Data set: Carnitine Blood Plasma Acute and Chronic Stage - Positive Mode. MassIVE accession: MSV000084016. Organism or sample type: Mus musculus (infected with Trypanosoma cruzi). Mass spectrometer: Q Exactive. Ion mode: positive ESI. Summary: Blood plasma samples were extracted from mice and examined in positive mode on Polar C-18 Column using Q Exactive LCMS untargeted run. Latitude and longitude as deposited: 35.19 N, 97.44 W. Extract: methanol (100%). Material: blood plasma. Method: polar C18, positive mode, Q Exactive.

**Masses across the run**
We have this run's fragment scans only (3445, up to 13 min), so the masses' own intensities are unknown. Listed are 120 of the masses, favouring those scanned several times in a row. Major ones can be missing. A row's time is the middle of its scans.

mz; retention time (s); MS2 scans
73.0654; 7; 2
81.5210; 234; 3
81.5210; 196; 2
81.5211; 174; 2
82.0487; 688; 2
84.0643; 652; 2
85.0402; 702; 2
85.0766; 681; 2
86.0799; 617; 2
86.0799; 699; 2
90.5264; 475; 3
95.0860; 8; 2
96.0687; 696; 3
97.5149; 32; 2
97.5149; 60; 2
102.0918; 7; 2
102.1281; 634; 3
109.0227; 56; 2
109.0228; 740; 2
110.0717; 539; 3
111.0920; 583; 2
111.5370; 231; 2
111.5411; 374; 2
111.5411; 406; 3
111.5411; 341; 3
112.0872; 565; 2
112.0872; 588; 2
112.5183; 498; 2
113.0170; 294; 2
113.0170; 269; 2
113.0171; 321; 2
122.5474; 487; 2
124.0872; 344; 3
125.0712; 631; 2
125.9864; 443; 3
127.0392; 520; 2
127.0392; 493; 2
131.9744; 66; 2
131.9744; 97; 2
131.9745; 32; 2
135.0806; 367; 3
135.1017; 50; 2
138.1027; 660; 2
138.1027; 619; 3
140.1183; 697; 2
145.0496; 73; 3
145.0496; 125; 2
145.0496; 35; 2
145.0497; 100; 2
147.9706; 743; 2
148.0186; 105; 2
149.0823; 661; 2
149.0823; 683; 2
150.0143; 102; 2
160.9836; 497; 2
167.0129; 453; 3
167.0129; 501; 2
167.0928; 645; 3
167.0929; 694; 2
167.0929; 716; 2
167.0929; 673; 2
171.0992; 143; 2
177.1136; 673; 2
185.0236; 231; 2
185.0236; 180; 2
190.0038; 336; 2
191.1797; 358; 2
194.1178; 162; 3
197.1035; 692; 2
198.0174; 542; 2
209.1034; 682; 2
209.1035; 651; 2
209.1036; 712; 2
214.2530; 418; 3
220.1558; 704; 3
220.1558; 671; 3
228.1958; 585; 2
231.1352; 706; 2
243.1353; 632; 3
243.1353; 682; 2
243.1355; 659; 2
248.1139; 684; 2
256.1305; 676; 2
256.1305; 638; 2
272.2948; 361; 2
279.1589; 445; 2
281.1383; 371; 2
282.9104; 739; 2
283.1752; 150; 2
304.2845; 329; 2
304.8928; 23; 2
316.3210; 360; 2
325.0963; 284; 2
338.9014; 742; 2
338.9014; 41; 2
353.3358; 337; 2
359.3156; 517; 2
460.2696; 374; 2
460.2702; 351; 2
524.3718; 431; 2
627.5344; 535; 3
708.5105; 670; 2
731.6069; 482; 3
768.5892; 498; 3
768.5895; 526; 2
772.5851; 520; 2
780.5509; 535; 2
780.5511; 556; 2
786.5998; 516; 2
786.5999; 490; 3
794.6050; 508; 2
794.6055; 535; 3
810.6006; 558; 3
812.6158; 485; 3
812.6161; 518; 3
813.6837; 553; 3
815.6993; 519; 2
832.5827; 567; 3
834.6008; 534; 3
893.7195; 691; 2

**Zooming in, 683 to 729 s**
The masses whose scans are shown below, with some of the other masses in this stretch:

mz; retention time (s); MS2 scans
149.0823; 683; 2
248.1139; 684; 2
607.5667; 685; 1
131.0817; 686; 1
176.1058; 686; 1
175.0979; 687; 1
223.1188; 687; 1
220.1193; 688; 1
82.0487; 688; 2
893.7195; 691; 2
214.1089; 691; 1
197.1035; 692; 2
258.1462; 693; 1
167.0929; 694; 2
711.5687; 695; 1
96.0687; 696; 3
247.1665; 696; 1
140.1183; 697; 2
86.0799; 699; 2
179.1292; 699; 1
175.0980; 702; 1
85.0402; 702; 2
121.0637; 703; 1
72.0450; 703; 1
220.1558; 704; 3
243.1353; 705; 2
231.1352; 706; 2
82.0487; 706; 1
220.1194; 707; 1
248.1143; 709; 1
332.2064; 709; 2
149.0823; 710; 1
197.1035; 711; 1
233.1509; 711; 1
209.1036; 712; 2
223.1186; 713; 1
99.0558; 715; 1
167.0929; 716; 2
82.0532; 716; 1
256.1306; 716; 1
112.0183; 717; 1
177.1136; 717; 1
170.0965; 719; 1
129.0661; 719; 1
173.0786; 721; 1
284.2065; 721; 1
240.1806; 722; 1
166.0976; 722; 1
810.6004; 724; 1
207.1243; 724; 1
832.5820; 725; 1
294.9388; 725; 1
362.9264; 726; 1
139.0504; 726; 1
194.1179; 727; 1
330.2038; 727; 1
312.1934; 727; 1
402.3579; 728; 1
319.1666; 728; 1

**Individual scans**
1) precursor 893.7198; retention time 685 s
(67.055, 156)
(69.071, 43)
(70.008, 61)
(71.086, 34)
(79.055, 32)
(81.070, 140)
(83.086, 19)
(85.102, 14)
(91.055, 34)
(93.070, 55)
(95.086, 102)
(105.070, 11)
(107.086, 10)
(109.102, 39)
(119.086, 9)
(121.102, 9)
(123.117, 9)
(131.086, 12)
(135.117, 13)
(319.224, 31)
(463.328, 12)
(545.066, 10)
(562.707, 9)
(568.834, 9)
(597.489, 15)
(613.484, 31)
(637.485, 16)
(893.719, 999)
Tentative composition C55H98NaO7+.
Peak assignments:
m/z 893.719 C55H98NaO7+ precursor
m/z 319.224 C18H32NaO3+
m/z 135.117 C10H15+
m/z 131.086 C10H11+
m/z 123.117 C9H15+
m/z 121.102 C9H13+
m/z 119.086 C9H11+
m/z 109.102 C8H13+
m/z 107.086 C8H11+
m/z 105.070 C8H9+
m/z 95.086 C7H11+
m/z 93.070 C7H9+
m/z 91.055 C7H7+
m/z 85.102 C6H13+
m/z 83.086 C6H11+
m/z 81.070 C6H9+
m/z 79.055 C6H7+
m/z 71.086 C5H11+
m/z 69.071 C5H9+
m/z 67.055 C5H7+

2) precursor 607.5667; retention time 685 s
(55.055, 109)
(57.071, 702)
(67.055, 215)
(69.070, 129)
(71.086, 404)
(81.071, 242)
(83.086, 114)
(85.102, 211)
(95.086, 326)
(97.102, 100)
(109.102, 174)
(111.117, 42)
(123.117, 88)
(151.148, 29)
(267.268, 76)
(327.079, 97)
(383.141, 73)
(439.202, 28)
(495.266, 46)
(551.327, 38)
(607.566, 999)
C39H75O4+; most likely C39H76O5 as [M+H-H2O]+. No structure assigned.
Peak assignments:
m/z 607.566 C39H75O4+ precursor
m/z 151.148 C11H19+
m/z 123.117 C9H15+
m/z 111.117 C8H15+
m/z 109.102 C8H13+
m/z 97.102 C7H13+
m/z 95.086 C7H11+
m/z 85.102 C6H13+
m/z 83.086 C6H11+
m/z 81.071 C6H9+
m/z 71.086 C5H11+
m/z 69.070 C5H9+
m/z 67.055 C5H7+
m/z 57.071 C4H9+
m/z 55.055 C4H7+

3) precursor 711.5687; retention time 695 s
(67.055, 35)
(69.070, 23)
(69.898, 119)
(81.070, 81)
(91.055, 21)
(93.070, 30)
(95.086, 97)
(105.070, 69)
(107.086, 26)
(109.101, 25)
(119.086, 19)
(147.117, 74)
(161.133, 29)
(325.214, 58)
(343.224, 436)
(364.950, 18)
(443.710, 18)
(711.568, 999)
Tentative composition C47H76NaO3+.

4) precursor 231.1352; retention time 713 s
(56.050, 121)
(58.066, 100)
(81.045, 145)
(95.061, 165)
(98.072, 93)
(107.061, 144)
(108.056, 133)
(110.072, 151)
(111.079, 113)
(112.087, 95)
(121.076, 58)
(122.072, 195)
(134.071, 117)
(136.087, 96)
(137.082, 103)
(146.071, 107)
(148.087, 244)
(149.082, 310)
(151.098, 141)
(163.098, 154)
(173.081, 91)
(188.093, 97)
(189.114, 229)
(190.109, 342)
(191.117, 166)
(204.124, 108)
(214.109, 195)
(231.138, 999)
Formula candidates: C11H15N6+, score 0.75. If C11H15N6+: assigned product ions: 214.109 C11H12N5+, 204.124 C10H14N5+, 190.109 C9H12N5+, 189.114 C10H13N4+, 188.093 C9H10N5+, 163.098 C8H11N4+, 151.098 C7H11N4+, 149.082 C7H9N4+, 148.087 C8H10N3+, 146.071 C8H8N3+, 137.082 C6H9N4+, 136.087 C7H10N3+, 134.071 C7H8N3+, 122.072 C6H8N3+, 121.076 C7H9N2+, 112.087 C5H10N3+, 110.072 C5H8N3+, 108.056 C5H6N3+, 107.061 C6H7N2+, 98.072 C4H8N3+, 95.061 C5H7N2+, 81.045 C4H5N2+, 58.066 C3H8N+, 56.050 C3H6N+. Precursor loses NH3 to 214.109, HCN to 204.124.

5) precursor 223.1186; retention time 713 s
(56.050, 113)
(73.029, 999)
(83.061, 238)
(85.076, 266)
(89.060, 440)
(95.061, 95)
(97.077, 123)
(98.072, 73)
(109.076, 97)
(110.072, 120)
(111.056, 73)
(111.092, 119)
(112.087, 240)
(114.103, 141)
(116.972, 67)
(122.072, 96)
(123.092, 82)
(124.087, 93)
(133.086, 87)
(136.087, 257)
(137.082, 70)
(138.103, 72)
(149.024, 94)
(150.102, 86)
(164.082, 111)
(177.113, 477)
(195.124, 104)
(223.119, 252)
[M+H]+ of C9H18O6, probably 2-[2-[2-(2-hydroxyethoxy)ethoxy]ethoxy]ethyl formate, O=COCCOCCOCCOCCO.
Peak assignments:
m/z 223.119 C9H19O6+ precursor
m/z 195.124 C8H19O5+ loss of CO
m/z 177.113 C8H17O4+ loss of CH2O2
m/z 137.082 C5H13O4+ loss of C4H6O2
m/z 133.086 C6H13O3+ loss of C3H6O3
m/z 89.060 C4H9O2+
m/z 73.029 C3H5O2+
Ranked candidates for C9H18O6 [M+H]+:
2-[2-[2-(2-hydroxyethoxy)ethoxy]ethoxy]ethyl formate, O=COCCOCCOCCOCCO, p=0.75
something else, p=0.25

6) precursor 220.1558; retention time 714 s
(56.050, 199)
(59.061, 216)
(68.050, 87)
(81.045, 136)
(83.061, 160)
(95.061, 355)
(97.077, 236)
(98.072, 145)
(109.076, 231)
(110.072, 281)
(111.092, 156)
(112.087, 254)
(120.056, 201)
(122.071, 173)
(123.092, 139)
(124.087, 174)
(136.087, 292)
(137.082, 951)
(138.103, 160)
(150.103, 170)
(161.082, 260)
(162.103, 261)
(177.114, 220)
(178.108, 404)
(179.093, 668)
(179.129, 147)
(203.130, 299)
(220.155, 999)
Tentative composition C11H18N5+.
Peak assignments:
m/z 220.155 C11H18N5+ precursor
m/z 203.130 C11H15N4+ loss of NH3
m/z 179.129 C9H15N4+ loss of C2H3N
m/z 162.103 C9H12N3+ loss of C2H6N2
m/z 161.082 C8H9N4+ loss of C3H9N
m/z 150.103 C8H12N3+ loss of C3H6N2
m/z 138.103 C7H12N3+ loss of C4H6N2
m/z 137.082 C6H9N4+ loss of C5H9N
m/z 136.087 C7H10N3+ loss of C4H8N2
m/z 124.087 C6H10N3+ loss of C5H8N2
m/z 123.092 C7H11N2+ loss of C4H7N3
m/z 122.071 C6H8N3+ loss of C5H10N2
m/z 120.056 C6H6N3+
m/z 112.087 C5H10N3+
m/z 111.092 C6H11N2+
m/z 110.072 C5H8N3+
m/z 109.076 C6H9N2+
m/z 98.072 C4H8N3+
m/z 97.077 C5H9N2+
m/z 95.061 C5H7N2+
m/z 83.061 C4H7N2+
m/z 81.045 C4H5N2+
m/z 68.050 C4H6N+
m/z 59.061 C2H7N2+
m/z 56.050 C3H6N+

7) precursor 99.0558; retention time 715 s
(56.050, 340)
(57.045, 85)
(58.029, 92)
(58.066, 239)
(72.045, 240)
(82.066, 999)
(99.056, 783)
C4H7N2O+; most likely C4H6N2O as [M+H]+. No structure assigned.

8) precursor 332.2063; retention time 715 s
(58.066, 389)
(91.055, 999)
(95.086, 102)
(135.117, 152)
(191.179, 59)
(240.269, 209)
Formula candidates: C16H30NO6+, score 0.73. If C16H30NO6+: fragments: 191.179 C14H23+, 135.117 C10H15+, 95.086 C7H11+, 91.055 C7H7+, 58.066 C3H8N+.

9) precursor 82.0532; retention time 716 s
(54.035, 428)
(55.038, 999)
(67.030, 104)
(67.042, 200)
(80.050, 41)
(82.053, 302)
By mass alone: 67.030 C3H3N2+, 54.035 C3H4N+.

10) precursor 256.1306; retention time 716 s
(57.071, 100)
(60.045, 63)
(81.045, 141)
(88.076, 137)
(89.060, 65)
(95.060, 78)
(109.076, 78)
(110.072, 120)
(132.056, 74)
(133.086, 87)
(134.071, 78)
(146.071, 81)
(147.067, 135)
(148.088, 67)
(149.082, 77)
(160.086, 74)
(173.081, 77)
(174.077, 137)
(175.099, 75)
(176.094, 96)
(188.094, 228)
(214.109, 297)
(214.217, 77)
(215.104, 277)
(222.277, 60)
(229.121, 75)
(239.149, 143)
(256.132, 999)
Tentative composition C12H14N7+. A better scan would help confirm this.
Peak assignments:
m/z 256.132 C12H14N7+ precursor
m/z 229.121 C11H13N6+ loss of HCN
m/z 215.104 C10H11N6+ loss of C2H3N
m/z 214.109 C11H12N5+ loss of CH2N2
m/z 188.094 C9H10N5+ loss of C3H4N2
m/z 176.094 C8H10N5+ loss of C4H4N2
m/z 175.099 C9H11N4+ loss of C3H3N3
m/z 174.077 C8H8N5+ loss of C4H6N2
m/z 149.082 C7H9N4+
m/z 148.088 C8H10N3+
m/z 147.067 C7H7N4+
m/z 146.071 C8H8N3+
m/z 134.071 C7H8N3+
m/z 132.056 C7H6N3+
m/z 110.072 C5H8N3+
m/z 109.076 C6H9N2+
m/z 95.060 C5H7N2+
m/z 81.045 C4H5N2+
m/z 57.071 C4H9+

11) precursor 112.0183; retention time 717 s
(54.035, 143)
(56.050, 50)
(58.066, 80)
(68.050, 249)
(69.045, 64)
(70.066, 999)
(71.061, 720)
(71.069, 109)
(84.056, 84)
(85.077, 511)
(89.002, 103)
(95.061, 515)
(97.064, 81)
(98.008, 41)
Unassigned.

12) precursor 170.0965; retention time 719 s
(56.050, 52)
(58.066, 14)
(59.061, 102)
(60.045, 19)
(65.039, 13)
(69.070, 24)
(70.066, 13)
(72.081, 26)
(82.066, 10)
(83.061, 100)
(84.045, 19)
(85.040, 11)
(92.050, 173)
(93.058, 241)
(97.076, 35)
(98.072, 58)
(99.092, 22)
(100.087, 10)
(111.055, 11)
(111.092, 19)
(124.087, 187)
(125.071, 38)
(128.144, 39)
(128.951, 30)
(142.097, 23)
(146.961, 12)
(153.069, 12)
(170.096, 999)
The ion is C12H12N+.

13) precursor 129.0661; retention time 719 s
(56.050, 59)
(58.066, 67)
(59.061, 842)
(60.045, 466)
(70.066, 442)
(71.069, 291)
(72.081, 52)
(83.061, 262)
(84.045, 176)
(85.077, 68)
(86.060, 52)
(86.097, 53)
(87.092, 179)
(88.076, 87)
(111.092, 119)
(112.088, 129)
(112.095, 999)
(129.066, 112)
The ion is C5H9N2O2+.
Peak assignments:
m/z 129.066 C5H9N2O2+ precursor
m/z 86.060 C4H8NO+ loss of HNCO
m/z 85.077 C4H9N2+ loss of CO2
m/z 84.045 C4H6NO+ loss of CH3NO
m/z 83.061 C4H7N2+ loss of CH2O2
m/z 70.066 C4H8N+ loss of CHNO2
m/z 60.045 C2H6NO+ loss of C3H3NO
m/z 59.061 C2H7N2+ loss of C3H2O2
m/z 58.066 C3H8N+ loss of C2HNO2
m/z 56.050 C3H6N+ loss of C2H3NO2

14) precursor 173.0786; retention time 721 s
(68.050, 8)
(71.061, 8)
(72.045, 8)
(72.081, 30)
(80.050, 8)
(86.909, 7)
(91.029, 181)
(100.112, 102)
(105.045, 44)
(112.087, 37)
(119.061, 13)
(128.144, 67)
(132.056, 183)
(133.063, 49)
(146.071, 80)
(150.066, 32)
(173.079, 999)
By mass alone: 119.061 C7H7N2+, 112.087 C5H10N3+, 105.045 C6H5N2+, 91.029 C5H3N2+.

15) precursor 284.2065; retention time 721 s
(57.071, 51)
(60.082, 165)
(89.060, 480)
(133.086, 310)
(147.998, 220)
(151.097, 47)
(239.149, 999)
C12H30NO6+; most likely C12H26O6 as [M+NH4]+. No structure assigned.
Peak assignments:
m/z 239.149 C10H23O6+ loss of C2H7N
m/z 151.097 C6H15O4+
m/z 133.086 C6H13O3+
m/z 89.060 C4H9O2+
m/z 57.071 C4H9+
Ranked candidates for C12H26O6 [M+NH4]+:
3,6,9,12,15-Pentaoxaheptadecan-1-ol, CCOCCOCCOCCOCCOCCO, p=0.32
something else, p=0.68

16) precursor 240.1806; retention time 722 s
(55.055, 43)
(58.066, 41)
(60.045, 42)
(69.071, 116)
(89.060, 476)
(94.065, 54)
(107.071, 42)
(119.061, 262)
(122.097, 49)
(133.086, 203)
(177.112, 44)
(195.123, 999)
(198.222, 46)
C10H26NO5+; most likely C10H22O5 as [M+NH4]+. No structure assigned. Class: Organooxygen compounds. A better scan would help confirm this.
Peak assignments:
m/z 195.123 C8H19O5+ loss of C2H7N
m/z 107.071 C4H11O3+
m/z 89.060 C4H9O2+
m/z 69.071 C5H9+
m/z 55.055 C4H7+
Ranked candidates for C10H22O5 [M+NH4]+:
3,6,9,12-Tetraoxatetradecan-1-ol, CCOCCOCCOCCOCCO, p=0.46
something else, p=0.54

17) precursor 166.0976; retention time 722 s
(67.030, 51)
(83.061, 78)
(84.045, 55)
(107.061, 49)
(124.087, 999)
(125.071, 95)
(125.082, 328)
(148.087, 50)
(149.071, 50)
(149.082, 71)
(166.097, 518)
C8H12N3O+; most likely C8H11N3O as [M+H]+. No structure assigned.
Peak assignments:
m/z 166.097 C8H12N3O+ precursor
m/z 149.071 C8H9N2O+ loss of NH3
m/z 148.087 C8H10N3+ loss of H2O
m/z 125.071 C6H9N2O+ loss of C2H3N
m/z 124.087 C6H10N3+ loss of C2H2O
m/z 107.061 C6H7N2+ loss of C2H5NO
m/z 84.045 C4H6NO+ loss of C4H6N2
m/z 83.061 C4H7N2+ loss of C4H5NO
m/z 67.030 C3H3N2+ loss of C5H9NO
Ranked candidates for C8H11N3O [M+H]+:
N-(2,5-dimethylpyrimidin-4-yl)acetamide, CC(=O)Nc1nc(C)ncc1C (in silico), p=0.09
CC(=O)Nc1cnc(C)nc1C (in silico), p=0.04
CC(=O)Nc1nc(C)cnc1C (in silico), p=0.04
something else, p=0.83

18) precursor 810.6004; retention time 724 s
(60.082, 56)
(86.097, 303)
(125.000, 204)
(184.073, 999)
[M+H]+ of PC 38:4, C46H84NO8P (rule-based lipid annotation).
Peak assignments:
m/z 184.073 C5H15NO4P+
m/z 125.000 C2H6O4P+
m/z 86.097 C5H12N+
m/z 60.082 C3H10N+

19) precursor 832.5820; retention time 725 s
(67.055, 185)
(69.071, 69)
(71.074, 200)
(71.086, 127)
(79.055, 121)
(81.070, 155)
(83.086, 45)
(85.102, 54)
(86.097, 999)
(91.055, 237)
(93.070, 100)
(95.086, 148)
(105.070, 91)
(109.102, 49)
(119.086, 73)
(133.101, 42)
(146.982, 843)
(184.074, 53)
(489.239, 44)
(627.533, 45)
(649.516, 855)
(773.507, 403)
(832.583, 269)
Appears at about the same time as scan 18, and together they fit one molecule, C46H84NO8P, as [M+H]+ there and [M+Na]+ here. The ion is then C46H84NNaO8P+.
Peak assignments:
m/z 832.583 C46H84NNaO8P+ precursor
m/z 627.533 C39H72NaO4+
m/z 489.239 C25H39NaO6P+
m/z 146.982 C2H5NaO4P+
m/z 133.101 C10H13+
m/z 119.086 C9H11+
m/z 109.102 C8H13+
m/z 105.070 C8H9+
m/z 95.086 C7H11+
m/z 93.070 C7H9+
m/z 91.055 C7H7+
m/z 86.097 C5H12N+
m/z 85.102 C6H13+
m/z 83.086 C6H11+
m/z 81.070 C6H9+
m/z 79.055 C6H7+
m/z 71.086 C5H11+
m/z 69.071 C5H9+
m/z 67.055 C5H7+

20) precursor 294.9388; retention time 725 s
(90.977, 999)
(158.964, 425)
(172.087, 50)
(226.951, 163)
Likely salt cluster ion.

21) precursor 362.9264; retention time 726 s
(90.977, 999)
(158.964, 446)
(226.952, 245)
Likely salt cluster ion.

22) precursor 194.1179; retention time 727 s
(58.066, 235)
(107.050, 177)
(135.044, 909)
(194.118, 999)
Tentatively (4-carboxyphenyl)methyl-trimethylazanium, C[N+](C)(C)Cc1ccc(C(=O)O)cc1 or a related isomer (C11H16NO2, [M]+).
Peak assignments:
m/z 194.118 C11H16NO2+ precursor
m/z 135.044 C8H7O2+ loss of C3H9N
m/z 107.050 C7H7O+ loss of C4H9NO
m/z 58.066 C3H8N+
Ranked candidates for C11H16NO2 [M]+:
(4-carboxyphenyl)methyl-trimethylazanium, C[N+](C)(C)Cc1ccc(C(=O)O)cc1, p=0.34
(3-carboxyphenyl)methyl-trimethylazanium, C[N+](C)(C)Cc1cccc(C(=O)O)c1, p=0.06
something else, p=0.60

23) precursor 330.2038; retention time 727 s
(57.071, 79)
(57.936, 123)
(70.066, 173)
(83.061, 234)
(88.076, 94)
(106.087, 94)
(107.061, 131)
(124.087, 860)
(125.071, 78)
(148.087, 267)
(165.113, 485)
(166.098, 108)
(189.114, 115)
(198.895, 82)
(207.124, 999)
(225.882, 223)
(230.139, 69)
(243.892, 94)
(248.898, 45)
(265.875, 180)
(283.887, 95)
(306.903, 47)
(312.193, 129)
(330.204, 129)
Formula candidates: C16H24N7O+, score 0.53. The first would be C16H23N7O as [M+H]+. If C16H24N7O+: assigned product ions: 312.193 C16H22N7+, 207.124 C10H15N4O+, 189.114 C10H13N4+, 166.098 C8H12N3O+, 165.113 C8H13N4+, 148.087 C8H10N3+, 125.071 C6H9N2O+, 124.087 C6H10N3+, 107.061 C6H7N2+, 88.076 C4H10NO+, 83.061 C4H7N2+, 70.066 C4H8N+, 57.071 C4H9+. Precursor loses H2O to 312.193.

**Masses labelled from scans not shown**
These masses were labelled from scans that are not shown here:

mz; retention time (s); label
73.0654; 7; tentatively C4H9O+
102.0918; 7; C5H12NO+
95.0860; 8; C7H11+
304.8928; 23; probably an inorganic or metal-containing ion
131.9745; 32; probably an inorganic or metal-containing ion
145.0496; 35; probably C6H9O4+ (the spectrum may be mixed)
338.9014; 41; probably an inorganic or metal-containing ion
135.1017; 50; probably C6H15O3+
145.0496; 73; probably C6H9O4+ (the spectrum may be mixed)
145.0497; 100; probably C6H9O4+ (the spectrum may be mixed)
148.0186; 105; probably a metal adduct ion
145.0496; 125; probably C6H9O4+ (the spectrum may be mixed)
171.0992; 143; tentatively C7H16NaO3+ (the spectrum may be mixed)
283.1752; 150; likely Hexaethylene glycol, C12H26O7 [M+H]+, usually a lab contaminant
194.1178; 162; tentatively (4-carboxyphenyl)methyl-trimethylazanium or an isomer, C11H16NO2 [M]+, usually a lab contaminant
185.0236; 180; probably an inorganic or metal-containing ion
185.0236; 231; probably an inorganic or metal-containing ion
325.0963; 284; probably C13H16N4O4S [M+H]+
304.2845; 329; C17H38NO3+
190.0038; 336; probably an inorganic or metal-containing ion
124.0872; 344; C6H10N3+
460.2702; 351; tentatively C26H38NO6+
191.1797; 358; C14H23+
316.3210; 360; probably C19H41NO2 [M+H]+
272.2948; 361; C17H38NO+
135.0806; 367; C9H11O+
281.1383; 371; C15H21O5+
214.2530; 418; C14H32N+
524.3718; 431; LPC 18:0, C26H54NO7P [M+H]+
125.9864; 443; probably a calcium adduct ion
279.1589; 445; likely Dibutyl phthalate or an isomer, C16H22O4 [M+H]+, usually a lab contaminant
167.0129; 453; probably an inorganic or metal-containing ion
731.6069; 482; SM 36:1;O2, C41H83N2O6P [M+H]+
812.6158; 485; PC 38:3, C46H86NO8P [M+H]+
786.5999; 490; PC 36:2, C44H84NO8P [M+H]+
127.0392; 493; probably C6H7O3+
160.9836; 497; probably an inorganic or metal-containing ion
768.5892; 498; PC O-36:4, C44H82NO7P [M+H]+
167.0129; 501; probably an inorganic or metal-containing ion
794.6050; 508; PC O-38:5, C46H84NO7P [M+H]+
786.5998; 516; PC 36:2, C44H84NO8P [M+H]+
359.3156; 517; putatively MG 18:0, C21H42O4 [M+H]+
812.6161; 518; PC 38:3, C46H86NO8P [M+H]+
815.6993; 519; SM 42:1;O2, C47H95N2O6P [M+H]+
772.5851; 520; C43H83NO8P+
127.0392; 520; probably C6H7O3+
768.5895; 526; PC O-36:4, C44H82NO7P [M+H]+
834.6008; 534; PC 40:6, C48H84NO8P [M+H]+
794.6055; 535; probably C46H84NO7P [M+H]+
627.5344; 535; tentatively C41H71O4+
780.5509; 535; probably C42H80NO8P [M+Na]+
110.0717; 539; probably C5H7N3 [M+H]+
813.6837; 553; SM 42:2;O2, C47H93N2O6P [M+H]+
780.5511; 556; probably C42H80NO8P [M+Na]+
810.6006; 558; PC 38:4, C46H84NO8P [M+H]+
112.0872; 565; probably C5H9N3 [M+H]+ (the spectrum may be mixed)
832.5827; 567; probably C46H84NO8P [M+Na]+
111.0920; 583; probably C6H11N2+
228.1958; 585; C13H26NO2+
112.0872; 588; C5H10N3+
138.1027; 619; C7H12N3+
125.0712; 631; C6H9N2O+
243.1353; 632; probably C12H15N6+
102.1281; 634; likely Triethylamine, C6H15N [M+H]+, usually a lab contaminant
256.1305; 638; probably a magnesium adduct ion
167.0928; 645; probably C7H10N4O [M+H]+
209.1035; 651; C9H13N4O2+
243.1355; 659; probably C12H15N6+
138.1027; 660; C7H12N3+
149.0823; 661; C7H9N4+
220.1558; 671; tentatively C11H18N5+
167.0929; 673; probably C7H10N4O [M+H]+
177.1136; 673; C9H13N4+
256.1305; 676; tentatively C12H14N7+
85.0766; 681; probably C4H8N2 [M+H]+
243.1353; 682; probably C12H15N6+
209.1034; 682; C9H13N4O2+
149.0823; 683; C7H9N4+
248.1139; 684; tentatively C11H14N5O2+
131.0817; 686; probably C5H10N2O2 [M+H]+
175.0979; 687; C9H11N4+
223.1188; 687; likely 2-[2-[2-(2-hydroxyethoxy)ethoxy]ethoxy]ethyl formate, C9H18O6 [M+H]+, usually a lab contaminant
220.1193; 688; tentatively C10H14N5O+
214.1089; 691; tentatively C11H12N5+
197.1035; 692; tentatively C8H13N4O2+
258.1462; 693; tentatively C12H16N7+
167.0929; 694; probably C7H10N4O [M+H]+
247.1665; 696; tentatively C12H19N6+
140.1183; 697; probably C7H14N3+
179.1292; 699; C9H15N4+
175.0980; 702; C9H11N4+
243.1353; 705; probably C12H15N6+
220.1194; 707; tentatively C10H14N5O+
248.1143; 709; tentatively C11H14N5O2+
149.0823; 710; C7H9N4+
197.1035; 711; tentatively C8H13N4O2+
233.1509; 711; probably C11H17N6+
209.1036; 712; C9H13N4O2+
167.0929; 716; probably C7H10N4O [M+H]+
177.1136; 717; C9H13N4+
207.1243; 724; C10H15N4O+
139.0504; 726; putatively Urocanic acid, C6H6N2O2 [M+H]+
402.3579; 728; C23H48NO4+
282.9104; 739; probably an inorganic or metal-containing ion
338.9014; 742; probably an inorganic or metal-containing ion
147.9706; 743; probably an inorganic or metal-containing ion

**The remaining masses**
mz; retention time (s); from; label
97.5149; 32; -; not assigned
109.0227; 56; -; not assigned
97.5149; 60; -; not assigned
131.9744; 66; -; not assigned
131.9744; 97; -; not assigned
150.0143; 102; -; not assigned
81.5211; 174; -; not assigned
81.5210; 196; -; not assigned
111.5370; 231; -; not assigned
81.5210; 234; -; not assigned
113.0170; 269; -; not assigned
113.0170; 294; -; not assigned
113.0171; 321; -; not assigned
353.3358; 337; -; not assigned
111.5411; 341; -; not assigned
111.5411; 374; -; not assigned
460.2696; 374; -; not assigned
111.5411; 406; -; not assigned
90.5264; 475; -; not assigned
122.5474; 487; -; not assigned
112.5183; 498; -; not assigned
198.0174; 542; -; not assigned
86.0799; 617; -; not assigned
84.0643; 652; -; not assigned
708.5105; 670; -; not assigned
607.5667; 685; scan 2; probably C39H76O5 [M+H-H2O]+
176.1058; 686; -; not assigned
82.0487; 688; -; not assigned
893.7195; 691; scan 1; tentatively C55H98NaO7+
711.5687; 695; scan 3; tentatively C47H76NaO3+
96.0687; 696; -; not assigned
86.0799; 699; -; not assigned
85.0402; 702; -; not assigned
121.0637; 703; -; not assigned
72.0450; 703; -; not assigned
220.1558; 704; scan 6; tentatively C11H18N5+
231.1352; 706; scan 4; not assigned
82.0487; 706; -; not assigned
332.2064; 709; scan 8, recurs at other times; not assigned (perhaps background, or a peak's tail)
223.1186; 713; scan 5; likely 2-[2-[2-(2-hydroxyethoxy)ethoxy]ethoxy]ethyl formate, C9H18O6 [M+H]+, usually a lab contaminant
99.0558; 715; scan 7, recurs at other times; probably C4H6N2O [M+H]+ (perhaps background, or a peak's tail)
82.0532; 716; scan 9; not assigned
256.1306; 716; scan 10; tentatively C12H14N7+
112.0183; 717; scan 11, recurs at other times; not assigned (perhaps background, or a peak's tail)
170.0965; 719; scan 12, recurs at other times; probably C12H12N+ (perhaps background, or a peak's tail)
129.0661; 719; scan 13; C5H9N2O2+
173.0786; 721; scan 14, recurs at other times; not assigned (perhaps background, or a peak's tail)
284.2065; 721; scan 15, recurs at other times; probably C12H26O6 [M+NH4]+ (perhaps background, or a peak's tail)
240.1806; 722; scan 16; probably C10H22O5 [M+NH4]+
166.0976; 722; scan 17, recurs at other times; probably C8H11N3O [M+H]+ (perhaps background, or a peak's tail)
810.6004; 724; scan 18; PC 38:4, C46H84NO8P [M+H]+
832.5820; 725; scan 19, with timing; probably [M+Na]+ of the molecule that gives 810.6004 (PC 38:4)
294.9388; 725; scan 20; probably a salt cluster ion
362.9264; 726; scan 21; probably a salt cluster ion
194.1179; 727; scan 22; tentatively (4-carboxyphenyl)methyl-trimethylazanium or an isomer, C11H16NO2 [M]+, usually a lab contaminant
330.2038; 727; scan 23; not assigned
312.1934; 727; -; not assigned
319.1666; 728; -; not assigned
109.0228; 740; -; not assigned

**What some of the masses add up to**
- At 724 s, 2 masses probably come from one molecule, PC 38:4 (C46H84NO8P): 810.6004 [M+H]+ and 832.5820 [M+Na]+.